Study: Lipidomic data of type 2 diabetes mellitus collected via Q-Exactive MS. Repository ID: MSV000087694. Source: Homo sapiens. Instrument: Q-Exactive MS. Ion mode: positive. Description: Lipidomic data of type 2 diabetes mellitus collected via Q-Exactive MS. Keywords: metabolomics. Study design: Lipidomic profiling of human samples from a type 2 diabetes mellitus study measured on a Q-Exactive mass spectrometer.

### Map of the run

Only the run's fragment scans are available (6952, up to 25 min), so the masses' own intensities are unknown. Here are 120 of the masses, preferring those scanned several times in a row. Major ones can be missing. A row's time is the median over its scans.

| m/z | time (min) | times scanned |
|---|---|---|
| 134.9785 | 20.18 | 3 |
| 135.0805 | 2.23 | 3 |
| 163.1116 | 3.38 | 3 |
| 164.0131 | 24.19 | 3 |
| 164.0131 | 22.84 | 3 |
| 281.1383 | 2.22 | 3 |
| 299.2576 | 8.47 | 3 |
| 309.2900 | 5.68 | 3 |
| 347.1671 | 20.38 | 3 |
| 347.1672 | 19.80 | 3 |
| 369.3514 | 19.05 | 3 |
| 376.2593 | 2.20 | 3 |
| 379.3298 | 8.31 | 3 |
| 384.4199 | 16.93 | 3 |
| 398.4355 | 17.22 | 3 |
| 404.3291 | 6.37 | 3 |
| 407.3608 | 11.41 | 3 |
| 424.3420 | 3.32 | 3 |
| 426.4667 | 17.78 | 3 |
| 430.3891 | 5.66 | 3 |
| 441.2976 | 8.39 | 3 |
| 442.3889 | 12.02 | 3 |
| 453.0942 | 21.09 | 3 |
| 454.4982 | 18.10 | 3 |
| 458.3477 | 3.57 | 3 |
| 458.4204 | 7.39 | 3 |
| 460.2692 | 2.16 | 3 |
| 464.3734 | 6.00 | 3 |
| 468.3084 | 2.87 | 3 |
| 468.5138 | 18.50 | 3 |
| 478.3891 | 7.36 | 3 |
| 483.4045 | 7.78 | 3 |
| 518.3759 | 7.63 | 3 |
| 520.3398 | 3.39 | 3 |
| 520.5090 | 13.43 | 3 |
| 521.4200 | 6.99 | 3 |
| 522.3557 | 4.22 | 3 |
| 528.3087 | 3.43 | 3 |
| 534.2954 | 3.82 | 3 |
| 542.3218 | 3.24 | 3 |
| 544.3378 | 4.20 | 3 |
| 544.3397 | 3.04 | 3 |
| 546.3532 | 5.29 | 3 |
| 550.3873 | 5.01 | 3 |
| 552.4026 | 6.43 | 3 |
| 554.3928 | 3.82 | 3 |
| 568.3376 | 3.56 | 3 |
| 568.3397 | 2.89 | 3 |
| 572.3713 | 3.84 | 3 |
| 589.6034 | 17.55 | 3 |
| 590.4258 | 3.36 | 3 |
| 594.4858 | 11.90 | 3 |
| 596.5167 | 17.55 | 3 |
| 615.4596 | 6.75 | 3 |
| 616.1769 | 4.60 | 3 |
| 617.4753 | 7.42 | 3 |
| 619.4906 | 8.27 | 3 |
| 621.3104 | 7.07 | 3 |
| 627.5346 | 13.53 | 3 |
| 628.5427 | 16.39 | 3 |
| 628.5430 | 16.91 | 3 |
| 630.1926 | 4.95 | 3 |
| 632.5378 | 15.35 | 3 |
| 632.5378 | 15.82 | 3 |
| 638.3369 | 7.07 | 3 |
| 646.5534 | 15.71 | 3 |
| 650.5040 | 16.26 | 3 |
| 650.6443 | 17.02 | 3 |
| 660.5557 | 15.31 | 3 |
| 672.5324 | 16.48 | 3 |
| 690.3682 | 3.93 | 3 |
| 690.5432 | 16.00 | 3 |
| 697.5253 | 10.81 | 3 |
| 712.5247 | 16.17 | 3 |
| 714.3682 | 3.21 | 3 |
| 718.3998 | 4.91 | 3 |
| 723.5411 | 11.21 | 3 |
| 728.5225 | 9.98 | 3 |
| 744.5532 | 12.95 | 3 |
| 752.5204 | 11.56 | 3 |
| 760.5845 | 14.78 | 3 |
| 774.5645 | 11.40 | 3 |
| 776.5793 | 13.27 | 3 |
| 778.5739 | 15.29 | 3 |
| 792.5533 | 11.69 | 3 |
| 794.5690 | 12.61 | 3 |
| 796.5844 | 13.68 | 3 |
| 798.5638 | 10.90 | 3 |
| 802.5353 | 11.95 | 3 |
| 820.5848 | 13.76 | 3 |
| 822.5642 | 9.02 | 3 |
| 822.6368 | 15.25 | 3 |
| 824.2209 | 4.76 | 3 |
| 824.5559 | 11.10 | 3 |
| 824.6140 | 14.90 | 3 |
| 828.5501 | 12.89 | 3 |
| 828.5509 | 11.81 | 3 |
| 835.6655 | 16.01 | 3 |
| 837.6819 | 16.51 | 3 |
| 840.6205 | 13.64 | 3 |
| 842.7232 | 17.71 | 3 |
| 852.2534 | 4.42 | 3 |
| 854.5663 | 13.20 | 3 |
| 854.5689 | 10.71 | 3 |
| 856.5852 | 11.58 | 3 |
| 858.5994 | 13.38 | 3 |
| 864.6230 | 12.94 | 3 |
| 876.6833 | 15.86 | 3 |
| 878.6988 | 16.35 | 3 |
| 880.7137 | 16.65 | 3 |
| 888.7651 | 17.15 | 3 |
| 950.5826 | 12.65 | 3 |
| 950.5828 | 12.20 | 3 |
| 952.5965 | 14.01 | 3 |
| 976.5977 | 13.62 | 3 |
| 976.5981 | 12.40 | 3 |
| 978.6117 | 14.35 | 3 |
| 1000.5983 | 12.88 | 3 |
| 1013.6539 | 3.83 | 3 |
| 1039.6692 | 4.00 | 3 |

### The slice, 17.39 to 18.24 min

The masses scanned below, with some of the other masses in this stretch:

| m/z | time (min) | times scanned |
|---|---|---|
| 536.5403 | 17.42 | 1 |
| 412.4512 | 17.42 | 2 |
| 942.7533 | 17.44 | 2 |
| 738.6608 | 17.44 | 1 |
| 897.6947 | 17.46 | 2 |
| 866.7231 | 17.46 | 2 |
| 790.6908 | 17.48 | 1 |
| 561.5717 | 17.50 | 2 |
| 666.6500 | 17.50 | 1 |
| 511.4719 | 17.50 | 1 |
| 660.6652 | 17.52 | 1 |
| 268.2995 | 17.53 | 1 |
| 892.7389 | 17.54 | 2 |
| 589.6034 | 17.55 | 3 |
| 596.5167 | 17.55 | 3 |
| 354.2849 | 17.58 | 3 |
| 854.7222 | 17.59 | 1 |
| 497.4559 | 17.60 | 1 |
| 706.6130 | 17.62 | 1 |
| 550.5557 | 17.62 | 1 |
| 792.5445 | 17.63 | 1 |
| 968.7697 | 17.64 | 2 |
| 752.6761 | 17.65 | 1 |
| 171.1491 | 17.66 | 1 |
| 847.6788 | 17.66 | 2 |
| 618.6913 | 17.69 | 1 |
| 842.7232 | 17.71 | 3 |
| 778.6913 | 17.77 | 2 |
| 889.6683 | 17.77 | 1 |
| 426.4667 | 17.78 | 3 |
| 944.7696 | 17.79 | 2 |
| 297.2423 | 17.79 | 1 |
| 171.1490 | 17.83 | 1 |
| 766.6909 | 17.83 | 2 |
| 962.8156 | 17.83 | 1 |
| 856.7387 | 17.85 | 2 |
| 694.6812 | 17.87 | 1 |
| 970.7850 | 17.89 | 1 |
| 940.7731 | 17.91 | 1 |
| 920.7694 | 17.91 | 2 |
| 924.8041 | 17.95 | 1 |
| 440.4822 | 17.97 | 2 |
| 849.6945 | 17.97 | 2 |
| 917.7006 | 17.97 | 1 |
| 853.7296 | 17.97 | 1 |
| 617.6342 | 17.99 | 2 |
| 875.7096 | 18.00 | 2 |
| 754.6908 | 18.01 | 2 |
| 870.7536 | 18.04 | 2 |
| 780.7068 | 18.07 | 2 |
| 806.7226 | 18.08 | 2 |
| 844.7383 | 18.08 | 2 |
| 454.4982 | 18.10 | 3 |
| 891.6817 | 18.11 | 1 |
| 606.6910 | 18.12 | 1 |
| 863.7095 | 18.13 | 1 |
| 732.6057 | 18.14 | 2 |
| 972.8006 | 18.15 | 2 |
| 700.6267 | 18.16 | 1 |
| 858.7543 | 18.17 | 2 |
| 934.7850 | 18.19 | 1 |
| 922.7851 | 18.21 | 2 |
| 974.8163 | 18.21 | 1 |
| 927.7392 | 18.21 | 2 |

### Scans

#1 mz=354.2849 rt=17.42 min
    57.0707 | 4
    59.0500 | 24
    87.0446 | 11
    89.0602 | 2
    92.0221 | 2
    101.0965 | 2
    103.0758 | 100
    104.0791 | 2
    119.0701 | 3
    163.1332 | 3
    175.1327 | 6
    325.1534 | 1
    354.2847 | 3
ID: C17H40NO6+; most likely C17H36O6 as [M+NH4]+. No structure assigned. Likely class: Organooxygen compounds.
Peak assignments:
- 59.0500 C3H7O+
- 87.0446 C4H7O2+
- 103.0758 C5H11O2+
- 175.1327 C9H19O3+
- 354.2847 precursor
Possible structures for C17H36O6 [M+NH4]+ (probability):
- CCCCOCCOCCOCOCCOCCOCCCC (42%)
- none of these (58%)

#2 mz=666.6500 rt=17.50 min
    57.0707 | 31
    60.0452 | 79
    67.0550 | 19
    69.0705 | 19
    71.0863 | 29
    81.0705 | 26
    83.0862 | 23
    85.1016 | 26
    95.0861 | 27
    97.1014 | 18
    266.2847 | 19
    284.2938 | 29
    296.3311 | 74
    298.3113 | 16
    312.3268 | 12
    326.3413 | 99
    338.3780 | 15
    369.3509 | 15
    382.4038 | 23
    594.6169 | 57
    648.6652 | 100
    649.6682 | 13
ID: Fragments with one fitting formula: 97.1014 C7H13+, 95.0861 C7H11+, 85.1016 C6H13+, 83.0862 C6H11+, 81.0705 C6H9+, 69.0705 C5H9+, 67.0550 C5H7+.

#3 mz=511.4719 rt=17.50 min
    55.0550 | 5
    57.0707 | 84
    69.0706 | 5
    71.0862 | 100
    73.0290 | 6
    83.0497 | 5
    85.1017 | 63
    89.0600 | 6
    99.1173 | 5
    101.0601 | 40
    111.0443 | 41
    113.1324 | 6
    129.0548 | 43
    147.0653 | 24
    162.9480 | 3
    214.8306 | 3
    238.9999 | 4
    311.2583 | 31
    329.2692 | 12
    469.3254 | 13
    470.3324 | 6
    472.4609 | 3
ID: Ion formula C32H63O4+; adduct and structure open. Likely class: Fatty Acyls.
Peak assignments:
- 55.0550 C4H7+
- 57.0707 C4H9+
- 69.0706 C5H9+
- 71.0862 C5H11+
- 73.0290 C3H5O2+
- 83.0497 C5H7O+
- 85.1017 C6H13+
- 99.1173 C7H15+
- 101.0601 C5H9O2+
- 111.0443 C6H7O2+
- 113.1324 C8H17+
- 129.0548 C6H9O3+
- 147.0653 C6H11O4+
- 311.2583 C19H35O3+
- 329.2692 C19H37O4+

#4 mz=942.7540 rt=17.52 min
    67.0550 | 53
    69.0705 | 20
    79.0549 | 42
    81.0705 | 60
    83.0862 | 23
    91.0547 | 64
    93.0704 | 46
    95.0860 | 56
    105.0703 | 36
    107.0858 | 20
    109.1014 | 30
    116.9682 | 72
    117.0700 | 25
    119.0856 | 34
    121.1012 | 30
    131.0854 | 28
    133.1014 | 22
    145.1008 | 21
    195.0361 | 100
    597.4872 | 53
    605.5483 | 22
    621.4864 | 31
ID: Lipid: TG 58:11 (C61H96O6, [M+NH4]+).
Peak assignments:
- 67.0550 C5H7+
- 69.0705 C5H9+
- 79.0549 C6H7+
- 81.0705 C6H9+
- 83.0862 C6H11+
- 91.0547 C7H7+
- 93.0704 C7H9+
- 95.0860 C7H11+
- 105.0703 C8H9+
- 107.0858 C8H11+
- 109.1014 C8H13+
- 117.0700 C9H9+
- 119.0856 C9H11+
- 121.1012 C9H13+
- 131.0854 C10H11+
- 133.1014 C10H13+
- 145.1008 C11H13+

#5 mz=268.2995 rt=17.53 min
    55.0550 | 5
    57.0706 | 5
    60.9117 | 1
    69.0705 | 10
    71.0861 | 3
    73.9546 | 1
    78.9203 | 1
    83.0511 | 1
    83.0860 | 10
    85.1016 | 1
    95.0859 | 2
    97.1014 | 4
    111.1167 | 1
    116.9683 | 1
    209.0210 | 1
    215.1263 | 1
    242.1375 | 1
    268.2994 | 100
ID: Ion formula C18H38N+; adduct and structure open. Likely class: Harmala alkaloids.
Peak assignments:
- 55.0550 C4H7+
- 57.0706 C4H9+
- 69.0705 C5H9+
- 71.0861 C5H11+
- 83.0860 C6H11+
- 85.1016 C6H13+
- 95.0859 C7H11+
- 97.1014 C7H13+
- 111.1167 C8H15+
- 268.2994 precursor

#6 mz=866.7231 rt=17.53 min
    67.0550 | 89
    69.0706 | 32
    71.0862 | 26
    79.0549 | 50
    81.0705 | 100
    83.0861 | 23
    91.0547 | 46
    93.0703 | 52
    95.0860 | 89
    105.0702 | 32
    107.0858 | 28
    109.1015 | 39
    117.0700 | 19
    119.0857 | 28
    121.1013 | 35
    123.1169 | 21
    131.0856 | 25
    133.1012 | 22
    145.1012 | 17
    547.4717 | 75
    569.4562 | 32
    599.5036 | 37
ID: [M+NH4]+ of TG 52:7, C55H92O6 (rule-based lipid annotation).
Peak assignments:
- 67.0550 C5H7+
- 69.0706 C5H9+
- 71.0862 C5H11+
- 79.0549 C6H7+
- 81.0705 C6H9+
- 83.0861 C6H11+
- 91.0547 C7H7+
- 93.0703 C7H9+
- 95.0860 C7H11+
- 105.0702 C8H9+
- 107.0858 C8H11+
- 109.1015 C8H13+
- 117.0700 C9H9+
- 119.0857 C9H11+
- 121.1013 C9H13+
- 123.1169 C9H15+
- 131.0856 C10H11+
- 133.1012 C10H13+
- 145.1012 C11H13+
- 599.5036 C39H67O4+

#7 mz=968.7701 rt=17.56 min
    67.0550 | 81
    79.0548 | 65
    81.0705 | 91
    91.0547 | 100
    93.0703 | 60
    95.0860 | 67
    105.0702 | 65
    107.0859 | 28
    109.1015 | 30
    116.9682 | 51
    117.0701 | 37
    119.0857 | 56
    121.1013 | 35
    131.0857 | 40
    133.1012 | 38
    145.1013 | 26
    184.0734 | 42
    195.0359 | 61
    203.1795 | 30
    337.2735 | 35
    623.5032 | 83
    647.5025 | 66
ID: Lipid: TG 60:12 (C63H98O6, [M+NH4]+).
Peak assignments:
- 67.0550 C5H7+
- 79.0548 C6H7+
- 81.0705 C6H9+
- 91.0547 C7H7+
- 93.0703 C7H9+
- 95.0860 C7H11+
- 105.0702 C8H9+
- 107.0859 C8H11+
- 109.1015 C8H13+
- 117.0701 C9H9+
- 119.0857 C9H11+
- 121.1013 C9H13+
- 131.0857 C10H11+
- 133.1012 C10H13+
- 145.1013 C11H13+
- 203.1795 C15H23+

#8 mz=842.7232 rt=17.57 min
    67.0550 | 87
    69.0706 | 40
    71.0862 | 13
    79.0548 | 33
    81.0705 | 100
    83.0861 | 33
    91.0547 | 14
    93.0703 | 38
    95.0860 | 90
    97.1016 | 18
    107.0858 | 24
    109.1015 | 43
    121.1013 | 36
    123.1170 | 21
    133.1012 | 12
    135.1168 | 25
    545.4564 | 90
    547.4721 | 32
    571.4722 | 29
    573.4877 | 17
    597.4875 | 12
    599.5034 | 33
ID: Level 3: TG 50:5 | C53H92O6 | [M+NH4]+.
Peak assignments:
- 67.0550 C5H7+
- 69.0706 C5H9+
- 71.0862 C5H11+
- 79.0548 C6H7+
- 81.0705 C6H9+
- 83.0861 C6H11+
- 91.0547 C7H7+
- 93.0703 C7H9+
- 95.0860 C7H11+
- 97.1016 C7H13+
- 107.0858 C8H11+
- 109.1015 C8H13+
- 121.1013 C9H13+
- 123.1170 C9H15+
- 133.1012 C10H13+
- 135.1168 C10H15+
- 545.4564 C35H61O4+
- 547.4721 C35H63O4+
- 571.4722 C37H63O4+
- 573.4877 C37H65O4+
- 599.5034 C39H67O4+

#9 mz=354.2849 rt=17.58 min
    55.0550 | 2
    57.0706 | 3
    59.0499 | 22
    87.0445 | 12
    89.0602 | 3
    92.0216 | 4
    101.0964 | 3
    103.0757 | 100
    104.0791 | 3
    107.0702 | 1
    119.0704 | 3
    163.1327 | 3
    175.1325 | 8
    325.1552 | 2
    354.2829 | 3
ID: C17H40NO6+; most likely C17H36O6 as [M+NH4]+. No structure assigned. Likely class: Organooxygen compounds.
Peak assignments:
- 59.0499 C3H7O+
- 87.0445 C4H7O2+
- 103.0757 C5H11O2+
- 175.1325 C9H19O3+
- 354.2829 precursor
Possible structures for C17H36O6 [M+NH4]+ (probability):
- CCCCOCCOCCOCOCCOCCOCCCC (42%)
- none of these (58%)

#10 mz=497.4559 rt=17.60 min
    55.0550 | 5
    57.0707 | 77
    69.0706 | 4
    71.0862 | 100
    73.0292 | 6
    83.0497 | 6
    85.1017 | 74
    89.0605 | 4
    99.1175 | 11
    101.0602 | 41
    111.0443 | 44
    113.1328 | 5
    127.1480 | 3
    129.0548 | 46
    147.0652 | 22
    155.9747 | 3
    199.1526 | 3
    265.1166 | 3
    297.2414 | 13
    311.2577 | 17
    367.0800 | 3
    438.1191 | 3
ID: Ion formula C31H61O4+; adduct and structure open. Likely class: Fatty Acyls.
Peak assignments:
- 55.0550 C4H7+
- 57.0707 C4H9+
- 69.0706 C5H9+
- 71.0862 C5H11+
- 73.0292 C3H5O2+
- 83.0497 C5H7O+
- 85.1017 C6H13+
- 99.1175 C7H15+
- 101.0602 C5H9O2+
- 111.0443 C6H7O2+
- 113.1328 C8H17+
- 129.0548 C6H9O3+
- 147.0652 C6H11O4+

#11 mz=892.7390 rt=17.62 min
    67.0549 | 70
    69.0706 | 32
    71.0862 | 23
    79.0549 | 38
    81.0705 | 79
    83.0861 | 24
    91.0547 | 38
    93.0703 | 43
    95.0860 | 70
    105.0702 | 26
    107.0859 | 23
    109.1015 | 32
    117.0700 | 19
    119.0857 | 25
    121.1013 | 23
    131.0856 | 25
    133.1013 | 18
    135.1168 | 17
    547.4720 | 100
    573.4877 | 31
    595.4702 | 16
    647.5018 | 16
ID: Lipid: TG 54:8 (C57H94O6, [M+NH4]+).
Peak assignments:
- 67.0549 C5H7+
- 69.0706 C5H9+
- 71.0862 C5H11+
- 79.0549 C6H7+
- 81.0705 C6H9+
- 83.0861 C6H11+
- 91.0547 C7H7+
- 93.0703 C7H9+
- 95.0860 C7H11+
- 105.0702 C8H9+
- 107.0859 C8H11+
- 109.1015 C8H13+
- 117.0700 C9H9+
- 119.0857 C9H11+
- 121.1013 C9H13+
- 131.0856 C10H11+
- 133.1013 C10H13+
- 135.1168 C10H15+
- 547.4720 C35H63O4+
- 573.4877 C37H65O4+

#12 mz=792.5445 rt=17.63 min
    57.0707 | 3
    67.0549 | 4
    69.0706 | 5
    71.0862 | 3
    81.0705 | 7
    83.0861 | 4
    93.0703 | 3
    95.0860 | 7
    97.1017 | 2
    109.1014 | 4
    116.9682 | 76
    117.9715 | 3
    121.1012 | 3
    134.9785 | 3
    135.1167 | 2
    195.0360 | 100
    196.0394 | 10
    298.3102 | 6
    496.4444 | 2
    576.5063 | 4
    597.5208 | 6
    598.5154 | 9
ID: Fragments with one fitting formula: 95.0860 C7H11+, 81.0705 C6H9+.

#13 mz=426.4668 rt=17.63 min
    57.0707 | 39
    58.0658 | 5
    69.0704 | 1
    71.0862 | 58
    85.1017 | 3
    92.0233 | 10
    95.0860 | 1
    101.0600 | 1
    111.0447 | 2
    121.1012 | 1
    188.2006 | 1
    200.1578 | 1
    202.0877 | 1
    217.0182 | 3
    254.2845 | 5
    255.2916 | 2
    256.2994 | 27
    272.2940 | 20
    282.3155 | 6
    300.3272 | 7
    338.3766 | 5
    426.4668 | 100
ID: Ion formula C28H60NO+; adduct and structure open.
Peak assignments:
- 57.0707 C4H9+
- 58.0658 C3H8N+
- 71.0862 C5H11+
- 85.1017 C6H13+
- 254.2845 C17H36N+
- 282.3155 C19H40N+
- 300.3272 C19H42NO+
- 426.4668 precursor

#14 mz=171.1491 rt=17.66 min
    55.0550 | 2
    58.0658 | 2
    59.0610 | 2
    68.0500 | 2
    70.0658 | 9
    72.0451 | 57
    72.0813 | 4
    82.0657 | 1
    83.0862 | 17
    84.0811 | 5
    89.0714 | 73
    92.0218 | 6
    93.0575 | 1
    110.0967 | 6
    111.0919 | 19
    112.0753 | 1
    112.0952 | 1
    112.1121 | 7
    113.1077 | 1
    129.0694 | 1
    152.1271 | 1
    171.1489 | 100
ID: C9H19N2O+; most likely C9H18N2O as [M+H]+. No structure assigned.
Peak assignments:
- 70.0658 C4H8N+
- 72.0451 C3H6NO+ (C6H13N lost)
- 72.0813 C4H10N+ (C5H9NO lost)
- 83.0862 C6H11+ (C3H8N2O lost)
- 84.0811 C5H10N+ (C4H9NO lost)
- 89.0714 C3H9N2O+ (C6H10 lost)
- 110.0967 C7H12N+ (C2H7NO lost)
- 111.0919 C6H11N2+ (C3H8O lost)
- 112.1121 C7H14N+ (C2H5NO lost)
- 171.1489 precursor
Possible structures for C9H18N2O [M+H]+ (probability):
- 3-Cyclohexyl-1,1-dimethylurea, CN(C)C(=O)NC1CCCCC1 (28%)
- none of these (72%)

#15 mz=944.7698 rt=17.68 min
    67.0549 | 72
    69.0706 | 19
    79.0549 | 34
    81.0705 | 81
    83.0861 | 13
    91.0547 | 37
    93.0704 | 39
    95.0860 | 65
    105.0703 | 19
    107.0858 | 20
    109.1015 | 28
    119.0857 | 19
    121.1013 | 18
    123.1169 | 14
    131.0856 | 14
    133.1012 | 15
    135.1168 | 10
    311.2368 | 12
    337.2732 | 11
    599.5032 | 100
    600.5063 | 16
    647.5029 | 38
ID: Level 3: TG 58:10 | C61H98O6 | [M+NH4]+.
Peak assignments:
- 67.0549 C5H7+
- 69.0706 C5H9+
- 79.0549 C6H7+
- 81.0705 C6H9+
- 83.0861 C6H11+
- 91.0547 C7H7+
- 93.0704 C7H9+
- 95.0860 C7H11+
- 105.0703 C8H9+
- 107.0858 C8H11+
- 109.1015 C8H13+
- 119.0857 C9H11+
- 121.1013 C9H13+
- 123.1169 C9H15+
- 131.0856 C10H11+
- 133.1012 C10H13+
- 135.1168 C10H15+
- 311.2368 C22H31O+
- 599.5032 C39H67O4+

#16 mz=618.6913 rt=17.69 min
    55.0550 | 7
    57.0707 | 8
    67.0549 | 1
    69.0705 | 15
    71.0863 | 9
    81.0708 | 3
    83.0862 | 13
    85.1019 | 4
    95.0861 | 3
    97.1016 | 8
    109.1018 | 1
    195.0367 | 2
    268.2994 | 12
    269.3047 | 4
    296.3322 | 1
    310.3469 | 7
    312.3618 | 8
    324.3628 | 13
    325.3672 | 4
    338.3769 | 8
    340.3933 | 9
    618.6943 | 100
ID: Tentative composition C43H88N+.
Peak assignments:
- 55.0550 C4H7+
- 57.0707 C4H9+
- 67.0549 C5H7+
- 69.0705 C5H9+
- 71.0863 C5H11+
- 81.0708 C6H9+
- 83.0862 C6H11+
- 85.1019 C6H13+
- 95.0861 C7H11+
- 97.1016 C7H13+
- 109.1018 C8H13+
- 296.3322 C20H42N+
- 310.3469 C21H44N+
- 324.3628 C22H46N+
- 618.6943 precursor

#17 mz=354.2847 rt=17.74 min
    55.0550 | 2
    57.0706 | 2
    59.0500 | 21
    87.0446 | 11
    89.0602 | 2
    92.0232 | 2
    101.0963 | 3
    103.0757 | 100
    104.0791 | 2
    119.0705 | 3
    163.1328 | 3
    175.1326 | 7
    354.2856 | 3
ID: C17H40NO6+; most likely C17H36O6 as [M+NH4]+. No structure assigned. Likely class: Organooxygen compounds.
Peak assignments:
- 59.0500 C3H7O+
- 87.0446 C4H7O2+
- 103.0757 C5H11O2+
- 175.1326 C9H19O3+
- 354.2856 precursor
Possible structures for C17H36O6 [M+NH4]+ (probability):
- CCCCOCCOCCOCOCCOCCOCCCC (42%)
- none of these (58%)

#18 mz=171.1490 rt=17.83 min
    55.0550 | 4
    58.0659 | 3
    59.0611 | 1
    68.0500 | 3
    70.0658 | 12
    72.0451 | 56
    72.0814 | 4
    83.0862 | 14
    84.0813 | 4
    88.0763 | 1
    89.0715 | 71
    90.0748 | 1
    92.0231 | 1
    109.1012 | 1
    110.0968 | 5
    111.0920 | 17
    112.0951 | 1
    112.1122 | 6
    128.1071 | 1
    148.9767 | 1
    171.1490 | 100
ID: C9H19N2O+; most likely C9H18N2O as [M+H]+. No structure assigned.
Peak assignments:
- 55.0550 C4H7+
- 58.0659 C3H8N+
- 68.0500 C4H6N+
- 70.0658 C4H8N+
- 72.0451 C3H6NO+ (C6H13N lost)
- 72.0814 C4H10N+ (C5H9NO lost)
- 83.0862 C6H11+ (C3H8N2O lost)
- 84.0813 C5H10N+ (C4H9NO lost)
- 89.0715 C3H9N2O+ (C6H10 lost)
- 110.0968 C7H12N+ (C2H7NO lost)
- 111.0920 C6H11N2+ (C3H8O lost)
- 112.1122 C7H14N+ (C2H5NO lost)
- 171.1490 precursor
Possible structures for C9H18N2O [M+H]+ (probability):
- 3-Cyclohexyl-1,1-dimethylurea, CN(C)C(=O)NC1CCCCC1 (28%)
- none of these (72%)

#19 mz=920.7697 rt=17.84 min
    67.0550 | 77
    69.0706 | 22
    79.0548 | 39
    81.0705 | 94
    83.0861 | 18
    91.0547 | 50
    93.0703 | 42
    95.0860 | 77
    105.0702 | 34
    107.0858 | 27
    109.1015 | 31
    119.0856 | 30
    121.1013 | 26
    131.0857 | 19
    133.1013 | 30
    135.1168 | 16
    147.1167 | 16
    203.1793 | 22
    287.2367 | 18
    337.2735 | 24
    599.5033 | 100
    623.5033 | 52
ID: Lipid: TG 56:8 (C59H98O6, [M+NH4]+).
Peak assignments:
- 67.0550 C5H7+
- 69.0706 C5H9+
- 79.0548 C6H7+
- 81.0705 C6H9+
- 83.0861 C6H11+
- 91.0547 C7H7+
- 93.0703 C7H9+
- 95.0860 C7H11+
- 105.0702 C8H9+
- 107.0858 C8H11+
- 109.1015 C8H13+
- 119.0856 C9H11+
- 121.1013 C9H13+
- 131.0857 C10H11+
- 133.1013 C10H13+
- 135.1168 C10H15+
- 147.1167 C11H15+
- 203.1793 C15H23+
- 599.5033 C39H67O4+
- 623.5033 C41H67O4+

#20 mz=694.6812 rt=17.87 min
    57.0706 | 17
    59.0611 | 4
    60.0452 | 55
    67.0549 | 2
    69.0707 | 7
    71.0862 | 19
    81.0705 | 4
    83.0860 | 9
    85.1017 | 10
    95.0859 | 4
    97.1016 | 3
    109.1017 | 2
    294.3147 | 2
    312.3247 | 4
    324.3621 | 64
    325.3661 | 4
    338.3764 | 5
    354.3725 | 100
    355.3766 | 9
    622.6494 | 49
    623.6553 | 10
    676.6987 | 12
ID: Fragments with one fitting formula: 85.1017 C6H13+, 83.0860 C6H11+, 71.0862 C5H11+.

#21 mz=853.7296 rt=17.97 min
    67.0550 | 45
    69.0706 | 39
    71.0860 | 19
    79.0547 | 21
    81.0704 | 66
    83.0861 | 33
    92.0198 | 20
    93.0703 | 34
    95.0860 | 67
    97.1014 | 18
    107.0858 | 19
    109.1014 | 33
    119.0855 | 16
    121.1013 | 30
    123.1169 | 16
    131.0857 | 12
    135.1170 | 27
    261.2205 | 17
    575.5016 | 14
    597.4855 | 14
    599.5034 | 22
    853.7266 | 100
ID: C53H98NaO6+; most likely C53H98O6 as [M+Na]+. No structure assigned. Likely class: Glycerolipids.
Peak assignments:
- 67.0550 C5H7+
- 69.0706 C5H9+
- 71.0860 C5H11+
- 79.0547 C6H7+
- 81.0704 C6H9+
- 83.0861 C6H11+
- 93.0703 C7H9+
- 95.0860 C7H11+
- 97.1014 C7H13+
- 107.0858 C8H11+
- 109.1014 C8H13+
- 119.0855 C9H11+
- 121.1013 C9H13+
- 123.1169 C9H15+
- 131.0857 C10H11+
- 135.1170 C10H15+
- 261.2205 C16H30NaO+
- 575.5016 C35H68NaO4+
- 597.4855 C37H66NaO4+
- 853.7266 precursor

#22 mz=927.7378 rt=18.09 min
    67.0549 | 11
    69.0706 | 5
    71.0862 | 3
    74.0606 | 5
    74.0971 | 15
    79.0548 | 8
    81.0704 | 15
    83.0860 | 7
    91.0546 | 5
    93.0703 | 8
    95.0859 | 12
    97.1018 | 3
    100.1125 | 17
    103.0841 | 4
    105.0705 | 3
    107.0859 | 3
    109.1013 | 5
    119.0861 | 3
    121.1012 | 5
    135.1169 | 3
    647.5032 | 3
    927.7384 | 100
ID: Fragments with one fitting formula: 135.1169 C10H15+, 121.1012 C9H13+, 119.0861 C9H11+, 109.1013 C8H13+, 107.0859 C8H11+, 105.0705 C8H9+, 100.1125 C6H14N+, 97.1018 C7H13+, 95.0859 C7H11+, 93.0703 C7H9+, 91.0546 C7H7+, 83.0860 C6H11+, 81.0704 C6H9+, 79.0548 C6H7+, 74.0971 C4H12N+, 74.0606 C3H8NO+, 71.0862 C5H11+, 69.0706 C5H9+, 67.0549 C5H7+.

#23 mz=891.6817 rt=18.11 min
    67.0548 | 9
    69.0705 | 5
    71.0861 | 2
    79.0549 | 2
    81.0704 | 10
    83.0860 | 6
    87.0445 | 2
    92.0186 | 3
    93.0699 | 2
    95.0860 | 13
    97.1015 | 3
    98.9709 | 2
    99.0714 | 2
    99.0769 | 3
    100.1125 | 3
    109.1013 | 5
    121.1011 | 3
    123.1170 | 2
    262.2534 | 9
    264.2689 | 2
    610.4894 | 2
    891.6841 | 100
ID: Tentative composition C55H96KO6+.
Peak assignments:
- 67.0548 C5H7+
- 69.0705 C5H9+
- 71.0861 C5H11+
- 79.0549 C6H7+
- 81.0704 C6H9+
- 83.0860 C6H11+
- 87.0445 C4H7O2+
- 93.0699 C7H9+
- 95.0860 C7H11+
- 97.1015 C7H13+
- 109.1013 C8H13+
- 121.1011 C9H13+
- 123.1170 C9H15+
- 610.4894 C42H67K+•
- 891.6841 precursor

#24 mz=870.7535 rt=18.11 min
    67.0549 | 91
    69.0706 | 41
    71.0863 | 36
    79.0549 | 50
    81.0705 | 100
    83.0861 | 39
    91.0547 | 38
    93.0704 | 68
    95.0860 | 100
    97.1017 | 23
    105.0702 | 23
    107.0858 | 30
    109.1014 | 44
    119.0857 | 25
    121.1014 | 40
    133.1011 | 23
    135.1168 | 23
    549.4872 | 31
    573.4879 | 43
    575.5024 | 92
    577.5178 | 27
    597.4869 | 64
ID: triacylglycerol; TG 52:5; C55H96O6; [M+NH4]+.
Peak assignments:
- 67.0549 C5H7+
- 69.0706 C5H9+
- 71.0863 C5H11+
- 79.0549 C6H7+
- 81.0705 C6H9+
- 83.0861 C6H11+
- 91.0547 C7H7+
- 93.0704 C7H9+
- 95.0860 C7H11+
- 97.1017 C7H13+
- 105.0702 C8H9+
- 107.0858 C8H11+
- 109.1014 C8H13+
- 119.0857 C9H11+
- 121.1014 C9H13+
- 133.1011 C10H13+
- 135.1168 C10H15+
- 573.4879 C37H65O4+

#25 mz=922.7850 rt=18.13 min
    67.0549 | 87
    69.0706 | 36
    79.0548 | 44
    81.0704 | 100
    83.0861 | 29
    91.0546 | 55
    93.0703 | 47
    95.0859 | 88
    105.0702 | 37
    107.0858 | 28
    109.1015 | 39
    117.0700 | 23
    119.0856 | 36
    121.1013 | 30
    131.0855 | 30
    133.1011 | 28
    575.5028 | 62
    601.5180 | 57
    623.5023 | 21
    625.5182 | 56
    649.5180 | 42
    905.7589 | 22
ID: [M+NH4]+ of TG 56:7, C59H100O6 (rule-based lipid annotation).
Peak assignments:
- 67.0549 C5H7+
- 69.0706 C5H9+
- 79.0548 C6H7+
- 81.0704 C6H9+
- 83.0861 C6H11+
- 91.0546 C7H7+
- 93.0703 C7H9+
- 95.0859 C7H11+
- 105.0702 C8H9+
- 107.0858 C8H11+
- 109.1015 C8H13+
- 117.0700 C9H9+
- 119.0856 C9H11+
- 121.1013 C9H13+
- 131.0855 C10H11+
- 133.1011 C10H13+

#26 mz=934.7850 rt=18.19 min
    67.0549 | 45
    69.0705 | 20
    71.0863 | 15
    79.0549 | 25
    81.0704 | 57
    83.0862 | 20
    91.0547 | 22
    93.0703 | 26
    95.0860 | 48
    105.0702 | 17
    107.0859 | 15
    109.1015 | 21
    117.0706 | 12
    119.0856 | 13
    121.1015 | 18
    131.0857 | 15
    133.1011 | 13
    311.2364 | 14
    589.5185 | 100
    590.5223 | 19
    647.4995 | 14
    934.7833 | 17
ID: Ion formula C60H104NO6+; adduct and structure open. Likely class: Glycerolipids.
Peak assignments:
- 67.0549 C5H7+
- 69.0705 C5H9+
- 71.0863 C5H11+
- 79.0549 C6H7+
- 81.0704 C6H9+
- 83.0862 C6H11+
- 91.0547 C7H7+
- 93.0703 C7H9+
- 95.0860 C7H11+
- 105.0702 C8H9+
- 107.0859 C8H11+
- 109.1015 C8H13+
- 117.0706 C9H9+
- 119.0856 C9H11+
- 121.1015 C9H13+
- 131.0857 C10H11+
- 133.1011 C10H13+
- 934.7833 precursor

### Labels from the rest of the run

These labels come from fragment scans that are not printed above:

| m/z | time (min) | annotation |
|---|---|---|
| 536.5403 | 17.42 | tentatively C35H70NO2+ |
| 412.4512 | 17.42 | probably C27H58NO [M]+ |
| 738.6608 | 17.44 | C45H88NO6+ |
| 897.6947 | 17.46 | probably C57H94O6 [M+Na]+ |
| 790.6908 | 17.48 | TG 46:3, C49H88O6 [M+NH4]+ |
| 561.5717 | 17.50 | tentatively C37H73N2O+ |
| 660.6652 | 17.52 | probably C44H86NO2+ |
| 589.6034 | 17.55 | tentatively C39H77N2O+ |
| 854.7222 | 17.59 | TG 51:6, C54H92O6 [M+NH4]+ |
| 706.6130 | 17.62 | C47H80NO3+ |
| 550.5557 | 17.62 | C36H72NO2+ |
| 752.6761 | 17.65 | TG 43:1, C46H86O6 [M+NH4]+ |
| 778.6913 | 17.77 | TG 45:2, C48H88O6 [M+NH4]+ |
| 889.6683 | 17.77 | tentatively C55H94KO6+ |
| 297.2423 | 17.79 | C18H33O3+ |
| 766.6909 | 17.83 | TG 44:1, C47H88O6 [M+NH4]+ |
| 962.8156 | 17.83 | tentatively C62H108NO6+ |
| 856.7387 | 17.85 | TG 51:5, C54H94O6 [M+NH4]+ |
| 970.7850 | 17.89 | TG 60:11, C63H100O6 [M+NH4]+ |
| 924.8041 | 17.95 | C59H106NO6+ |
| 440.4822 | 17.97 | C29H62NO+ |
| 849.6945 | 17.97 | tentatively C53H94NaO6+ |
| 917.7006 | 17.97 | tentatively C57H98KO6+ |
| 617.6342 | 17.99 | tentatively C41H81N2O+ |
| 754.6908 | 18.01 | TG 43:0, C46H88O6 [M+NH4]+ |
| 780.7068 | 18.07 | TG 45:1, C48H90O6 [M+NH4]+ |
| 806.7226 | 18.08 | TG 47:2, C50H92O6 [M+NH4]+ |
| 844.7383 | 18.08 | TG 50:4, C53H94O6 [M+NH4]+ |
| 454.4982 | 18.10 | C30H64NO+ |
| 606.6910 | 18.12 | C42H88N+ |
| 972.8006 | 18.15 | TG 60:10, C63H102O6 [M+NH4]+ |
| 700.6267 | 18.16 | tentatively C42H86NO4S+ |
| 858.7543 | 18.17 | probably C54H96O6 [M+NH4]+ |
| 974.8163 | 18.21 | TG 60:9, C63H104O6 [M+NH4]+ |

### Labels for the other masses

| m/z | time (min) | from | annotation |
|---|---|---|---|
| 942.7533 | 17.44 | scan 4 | TG 58:11, C61H96O6 [M+NH4]+ |
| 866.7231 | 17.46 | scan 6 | TG 52:7, C55H92O6 [M+NH4]+ |
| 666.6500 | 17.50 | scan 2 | unknown |
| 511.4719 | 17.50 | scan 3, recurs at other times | C32H63O4+ (perhaps background, or a peak's tail) |
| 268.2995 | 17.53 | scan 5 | C18H38N+ |
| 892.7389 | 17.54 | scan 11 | TG 54:8, C57H94O6 [M+NH4]+ |
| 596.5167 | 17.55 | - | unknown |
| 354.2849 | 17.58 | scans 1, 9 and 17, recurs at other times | probably C17H36O6 [M+NH4]+ (perhaps background, or a peak's tail) |
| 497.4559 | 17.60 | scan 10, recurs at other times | C31H61O4+ (perhaps background, or a peak's tail) |
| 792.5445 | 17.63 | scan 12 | unknown |
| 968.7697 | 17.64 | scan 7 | TG 60:12, C63H98O6 [M+NH4]+ |
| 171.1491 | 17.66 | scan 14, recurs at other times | probably C9H18N2O [M+H]+ (perhaps background, or a peak's tail) |
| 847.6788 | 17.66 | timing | probably [M+Na]+ of the molecule that gives 842.7232 (TG 50:5) |
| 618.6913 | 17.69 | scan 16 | tentatively C43H88N+ |
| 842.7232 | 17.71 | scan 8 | TG 50:5, C53H92O6 [M+NH4]+ |
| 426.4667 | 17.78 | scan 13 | C28H60NO+ |
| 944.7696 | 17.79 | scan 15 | TG 58:10, C61H98O6 [M+NH4]+ |
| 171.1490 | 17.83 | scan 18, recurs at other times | probably C9H18N2O [M+H]+ (perhaps background, or a peak's tail) |
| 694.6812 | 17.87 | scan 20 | unknown |
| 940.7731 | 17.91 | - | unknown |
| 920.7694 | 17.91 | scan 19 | TG 56:8, C59H98O6 [M+NH4]+ |
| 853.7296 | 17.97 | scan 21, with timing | probably C53H98O6 [M+Na]+, though it may just be [M+H]+ of the molecule that gives 870.7536 (TG 52:5) |
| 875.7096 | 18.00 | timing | probably [M+Na]+ of the molecule that gives 870.7536 (TG 52:5) |
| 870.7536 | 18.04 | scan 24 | TG 52:5, C55H96O6 [M+NH4]+ |
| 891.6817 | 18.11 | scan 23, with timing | probably [M+K]+ of the molecule that gives 870.7536 (TG 52:5) |
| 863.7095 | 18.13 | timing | probably [M+Na]+ of the molecule that gives 858.7543 (C54H96O6) |
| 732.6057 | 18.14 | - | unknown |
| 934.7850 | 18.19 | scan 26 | C60H104NO6+ |
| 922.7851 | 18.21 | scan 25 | TG 56:7, C59H100O6 [M+NH4]+ |
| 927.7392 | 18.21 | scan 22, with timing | probably [M+Na]+ of the molecule that gives 922.7851 (TG 56:7) |

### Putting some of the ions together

- At 17.71 min, 2 masses probably come from one molecule, TG 50:5 (C53H92O6): 842.7232 [M+NH4]+ and 847.6788 [M+Na]+.
- At 18.04 min, 3 masses probably come from one molecule, TG 52:5 (C55H96O6): 870.7536 [M+NH4]+, 875.7096 [M+Na]+ and 891.6817 [M+K]+.
- At 18.17 min, 2 masses probably come from one molecule, C54H96O6: 858.7543 [M+NH4]+ and 863.7095 [M+Na]+.
- At 18.21 min, 2 masses probably come from one molecule, TG 56:7 (C59H100O6): 922.7851 [M+NH4]+ and 927.7392 [M+Na]+.